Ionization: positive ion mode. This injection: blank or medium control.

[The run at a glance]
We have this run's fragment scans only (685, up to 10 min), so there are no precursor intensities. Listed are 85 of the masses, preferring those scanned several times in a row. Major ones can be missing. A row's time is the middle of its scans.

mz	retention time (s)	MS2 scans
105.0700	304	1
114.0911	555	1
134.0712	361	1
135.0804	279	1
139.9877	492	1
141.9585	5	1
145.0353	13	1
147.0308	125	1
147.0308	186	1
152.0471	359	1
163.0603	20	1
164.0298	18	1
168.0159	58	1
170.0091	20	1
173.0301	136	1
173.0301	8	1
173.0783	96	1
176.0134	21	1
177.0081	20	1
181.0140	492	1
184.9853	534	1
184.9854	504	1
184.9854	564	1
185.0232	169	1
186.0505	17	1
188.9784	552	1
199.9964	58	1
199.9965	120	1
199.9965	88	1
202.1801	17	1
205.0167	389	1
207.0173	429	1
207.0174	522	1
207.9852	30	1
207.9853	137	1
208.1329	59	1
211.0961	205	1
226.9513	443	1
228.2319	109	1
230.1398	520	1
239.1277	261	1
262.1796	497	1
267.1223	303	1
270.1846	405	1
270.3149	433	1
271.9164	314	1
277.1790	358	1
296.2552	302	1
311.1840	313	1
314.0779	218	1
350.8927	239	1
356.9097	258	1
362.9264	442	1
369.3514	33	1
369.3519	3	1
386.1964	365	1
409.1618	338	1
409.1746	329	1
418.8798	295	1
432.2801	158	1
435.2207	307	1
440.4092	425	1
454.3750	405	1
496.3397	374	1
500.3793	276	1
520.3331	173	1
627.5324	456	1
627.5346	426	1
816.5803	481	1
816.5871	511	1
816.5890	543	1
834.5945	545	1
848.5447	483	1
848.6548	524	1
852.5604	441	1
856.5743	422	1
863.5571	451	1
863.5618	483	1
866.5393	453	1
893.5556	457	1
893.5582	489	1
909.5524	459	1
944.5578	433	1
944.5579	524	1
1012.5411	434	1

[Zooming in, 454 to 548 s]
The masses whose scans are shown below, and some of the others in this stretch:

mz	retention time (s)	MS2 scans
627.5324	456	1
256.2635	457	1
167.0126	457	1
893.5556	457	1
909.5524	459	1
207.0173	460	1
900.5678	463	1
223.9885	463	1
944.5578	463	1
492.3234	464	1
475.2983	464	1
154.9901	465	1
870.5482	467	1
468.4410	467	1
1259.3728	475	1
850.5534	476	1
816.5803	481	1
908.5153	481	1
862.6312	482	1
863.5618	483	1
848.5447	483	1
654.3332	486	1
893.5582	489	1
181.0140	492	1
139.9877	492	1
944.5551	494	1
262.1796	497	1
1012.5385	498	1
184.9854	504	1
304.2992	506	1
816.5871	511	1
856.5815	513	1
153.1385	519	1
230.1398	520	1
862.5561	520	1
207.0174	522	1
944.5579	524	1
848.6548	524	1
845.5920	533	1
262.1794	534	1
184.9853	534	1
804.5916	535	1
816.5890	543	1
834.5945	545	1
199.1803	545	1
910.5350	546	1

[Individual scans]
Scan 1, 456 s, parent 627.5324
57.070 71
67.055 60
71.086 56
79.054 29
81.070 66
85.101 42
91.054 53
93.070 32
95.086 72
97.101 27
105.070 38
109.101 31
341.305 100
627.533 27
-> Best ion formula, uncertain: C41H71O4+. (p = 0.51).
Fragment ions:
57.070 = C4H9+
67.055 = C5H7+
71.086 = C5H11+
79.054 = C6H7+
81.070 = C6H9+
85.101 = C6H13+
91.054 = C7H7+
93.070 = C7H9+
95.086 = C7H11+
97.101 = C7H13+
105.070 = C8H9+
109.101 = C8H13+
341.305 = C21H41O3+
627.533 = C41H71O4+ (precursor)

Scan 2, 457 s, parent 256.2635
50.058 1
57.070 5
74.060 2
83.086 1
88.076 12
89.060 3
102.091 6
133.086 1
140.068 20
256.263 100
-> Best ion formula, uncertain: C16H34NO+. (p = 0.51).
Fragment ions:
57.070 = C4H9+
74.060 = C3H8NO+
83.086 = C6H11+
88.076 = C4H10NO+
102.091 = C5H12NO+
256.263 = C16H34NO+ (precursor)

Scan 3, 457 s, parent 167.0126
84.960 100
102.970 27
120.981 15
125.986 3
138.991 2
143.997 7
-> Reads as inorganic or metal-containing ion. (p = 0.80)

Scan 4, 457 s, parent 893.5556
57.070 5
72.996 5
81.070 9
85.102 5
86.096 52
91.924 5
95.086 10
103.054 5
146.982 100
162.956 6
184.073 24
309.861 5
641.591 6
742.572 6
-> Best ion formula, uncertain: C50H82N2NaO6S2+. This ion alone may not settle the call.

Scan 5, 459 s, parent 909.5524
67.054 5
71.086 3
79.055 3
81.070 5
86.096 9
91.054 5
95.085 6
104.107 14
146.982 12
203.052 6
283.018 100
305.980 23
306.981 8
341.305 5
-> No confident formula. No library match.

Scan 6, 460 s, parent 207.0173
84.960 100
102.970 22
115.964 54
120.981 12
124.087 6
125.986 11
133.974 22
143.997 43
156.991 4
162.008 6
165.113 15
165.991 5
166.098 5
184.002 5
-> Reads as inorganic or metal-containing ion. (p = 0.80)

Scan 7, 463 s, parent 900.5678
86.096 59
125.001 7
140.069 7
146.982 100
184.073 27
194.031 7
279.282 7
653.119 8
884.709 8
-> Best ion formula, uncertain: C49H84NNaO10P+. This ion alone may not settle the call. (p = 0.71).
Fragment ions:
86.096 = C5H12N+
140.069 = C5H11NNaO2+
146.982 = C2H5NaO4P+

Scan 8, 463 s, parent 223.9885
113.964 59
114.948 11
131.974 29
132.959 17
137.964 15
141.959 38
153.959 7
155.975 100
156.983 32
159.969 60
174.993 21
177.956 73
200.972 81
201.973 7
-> Reads as inorganic or metal-containing ion. (p = 0.80)

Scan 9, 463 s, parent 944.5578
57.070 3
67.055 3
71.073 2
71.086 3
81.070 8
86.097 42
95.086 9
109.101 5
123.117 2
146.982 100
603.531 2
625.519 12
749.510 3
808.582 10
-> No confident formula. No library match.

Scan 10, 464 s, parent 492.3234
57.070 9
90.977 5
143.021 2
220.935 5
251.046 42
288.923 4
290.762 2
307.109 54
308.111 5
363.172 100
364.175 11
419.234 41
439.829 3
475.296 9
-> Tentatively bis(2,4-ditert-butylphenyl) hydrogen phosphate, CC(C)(C)c1ccc(OP(=O)(O)Oc2ccc(C(C)(C)C)cc2C(C)(C)C)c(C(C)(C)C)c1 (C28H43O4P, [M+NH4]+). (p = 0.64).
Ranked candidates for C28H43O4P [M+NH4]+:
bis(2,4-ditert-butylphenyl) hydrogen phosphate, CC(C)(C)c1ccc(OP(=O)(O)Oc2ccc(C(C)(C)C)cc2C(C)(C)C)c(C(C)(C)C)c1 0.64
bis(2,6-ditert-butylphenyl) hydrogen phosphate, CC(C)(C)c1cccc(C(C)(C)C)c1OP(=O)(O)Oc1c(C(C)(C)C)cccc1C(C)(C)C 0.04
bis(3,5-ditert-butylphenyl) hydrogen phosphate, CC(C)(C)c1cc(OP(=O)(O)Oc2cc(C(C)(C)C)cc(C(C)(C)C)c2)cc(C(C)(C)C)c1 0.03
not listed 0.29
Fragment ions:
57.070 = C4H9+
251.046 = C12H12O4P+
307.109 = C16H20O4P+
363.172 = C20H28O4P+
419.234 = C24H36O4P+ (C4H11N lost)
475.296 = C28H44O4P+ (NH3 lost)

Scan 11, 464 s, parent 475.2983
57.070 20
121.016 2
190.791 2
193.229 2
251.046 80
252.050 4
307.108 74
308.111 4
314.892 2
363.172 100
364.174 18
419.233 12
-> Comes out with scan 10, and together they fit one molecule, C28H43O4P, as [M+NH4]+ there and [M+H]+ here. The ion is then C28H44O4P+.
Fragment ions:
57.070 = C4H9+
251.046 = C12H12O4P+
307.108 = C16H20O4P+
363.172 = C20H28O4P+
419.233 = C24H36O4P+ (C4H8 lost)

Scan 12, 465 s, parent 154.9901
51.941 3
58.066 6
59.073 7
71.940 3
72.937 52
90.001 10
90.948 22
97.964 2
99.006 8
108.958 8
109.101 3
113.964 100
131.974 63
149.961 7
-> Reads as inorganic or metal-containing ion. (p = 0.80)

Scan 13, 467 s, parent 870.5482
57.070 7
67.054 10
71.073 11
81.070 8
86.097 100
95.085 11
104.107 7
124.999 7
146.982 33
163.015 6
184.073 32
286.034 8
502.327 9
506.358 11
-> No confident formula. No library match.

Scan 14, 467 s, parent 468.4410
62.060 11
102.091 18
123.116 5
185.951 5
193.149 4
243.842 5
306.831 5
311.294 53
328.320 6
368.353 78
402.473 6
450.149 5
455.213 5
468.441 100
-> Tentatively CCCCCCCCCCCCCCCCCC(=O)OCCN1C(C)(C)CC(O)CC1(C)C or a related isomer (C29H57NO3, [M+H]+). (p = 0.70).
Fragment ions:
62.060 = C2H8NO+
102.091 = C5H12NO+
123.116 = C9H15+
311.294 = C20H39O2+
328.320 = C20H42NO2+
368.353 = C23H46NO2+
468.441 = C29H58NO3+ (precursor)

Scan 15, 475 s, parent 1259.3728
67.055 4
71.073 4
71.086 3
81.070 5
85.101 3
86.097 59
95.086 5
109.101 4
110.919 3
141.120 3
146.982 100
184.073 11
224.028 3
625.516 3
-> No confident formula. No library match.

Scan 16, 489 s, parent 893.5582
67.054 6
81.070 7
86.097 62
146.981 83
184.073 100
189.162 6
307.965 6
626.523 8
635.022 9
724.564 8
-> No confident formula. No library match.

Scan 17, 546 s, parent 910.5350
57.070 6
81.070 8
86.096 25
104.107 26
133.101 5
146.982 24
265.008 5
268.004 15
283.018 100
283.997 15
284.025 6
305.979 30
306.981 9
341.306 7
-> No confident formula. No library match.

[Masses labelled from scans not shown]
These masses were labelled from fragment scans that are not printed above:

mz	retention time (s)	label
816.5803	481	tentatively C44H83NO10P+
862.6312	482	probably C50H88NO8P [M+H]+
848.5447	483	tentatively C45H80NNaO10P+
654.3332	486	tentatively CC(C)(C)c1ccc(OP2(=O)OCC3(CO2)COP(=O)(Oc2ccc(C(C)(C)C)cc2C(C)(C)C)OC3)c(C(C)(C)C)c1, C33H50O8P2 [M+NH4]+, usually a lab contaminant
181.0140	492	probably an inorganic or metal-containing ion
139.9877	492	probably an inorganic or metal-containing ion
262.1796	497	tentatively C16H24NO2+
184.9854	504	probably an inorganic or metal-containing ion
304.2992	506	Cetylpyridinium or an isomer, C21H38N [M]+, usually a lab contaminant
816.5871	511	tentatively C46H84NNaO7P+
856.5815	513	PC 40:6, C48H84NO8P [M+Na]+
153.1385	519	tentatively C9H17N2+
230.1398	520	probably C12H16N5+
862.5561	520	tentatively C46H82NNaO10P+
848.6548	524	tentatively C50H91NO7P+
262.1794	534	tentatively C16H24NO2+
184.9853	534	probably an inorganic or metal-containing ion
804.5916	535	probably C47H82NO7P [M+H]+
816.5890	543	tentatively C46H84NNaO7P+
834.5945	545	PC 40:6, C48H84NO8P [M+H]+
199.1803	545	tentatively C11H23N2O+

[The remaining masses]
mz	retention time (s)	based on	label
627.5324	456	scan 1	tentatively C41H71O4+
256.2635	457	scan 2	tentatively C16H34NO+
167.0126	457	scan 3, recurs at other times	probably an inorganic or metal-containing ion (perhaps background, or a peak's tail)
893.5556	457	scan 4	tentatively C50H82N2NaO6S2+
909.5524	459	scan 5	not assigned
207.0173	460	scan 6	probably an inorganic or metal-containing ion
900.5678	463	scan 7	tentatively C49H84NNaO10P+
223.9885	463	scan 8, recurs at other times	probably an inorganic or metal-containing ion (perhaps background, or a peak's tail)
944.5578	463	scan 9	not assigned
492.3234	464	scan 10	tentatively bis(2,4-ditert-butylphenyl) hydrogen phosphate, C28H43O4P [M+NH4]+, usually a lab contaminant
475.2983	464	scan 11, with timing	probably [M+H]+ of the molecule that gives 492.3234 (C28H43O4P), usually a lab contaminant
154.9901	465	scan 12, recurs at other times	probably an inorganic or metal-containing ion (perhaps background, or a peak's tail)
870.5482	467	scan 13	not assigned
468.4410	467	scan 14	tentatively CCCCCCCCCCCCCCCCCC(=O)OCCN1C(C)(C)CC(O)CC1(C)C or an isomer, C29H57NO3 [M+H]+, usually a lab contaminant
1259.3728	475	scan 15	not assigned
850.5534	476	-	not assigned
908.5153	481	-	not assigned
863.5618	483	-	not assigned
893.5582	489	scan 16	not assigned
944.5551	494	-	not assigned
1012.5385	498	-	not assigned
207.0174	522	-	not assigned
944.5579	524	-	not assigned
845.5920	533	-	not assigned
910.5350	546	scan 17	not assigned

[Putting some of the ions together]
- At 464 s, 2 masses probably come from one molecule, tentatively bis(2,4-ditert-butylphenyl) hydrogen phosphate (C28H43O4P), usually a lab contaminant: 492.3234 [M+NH4]+ and 475.2983 [M+H]+.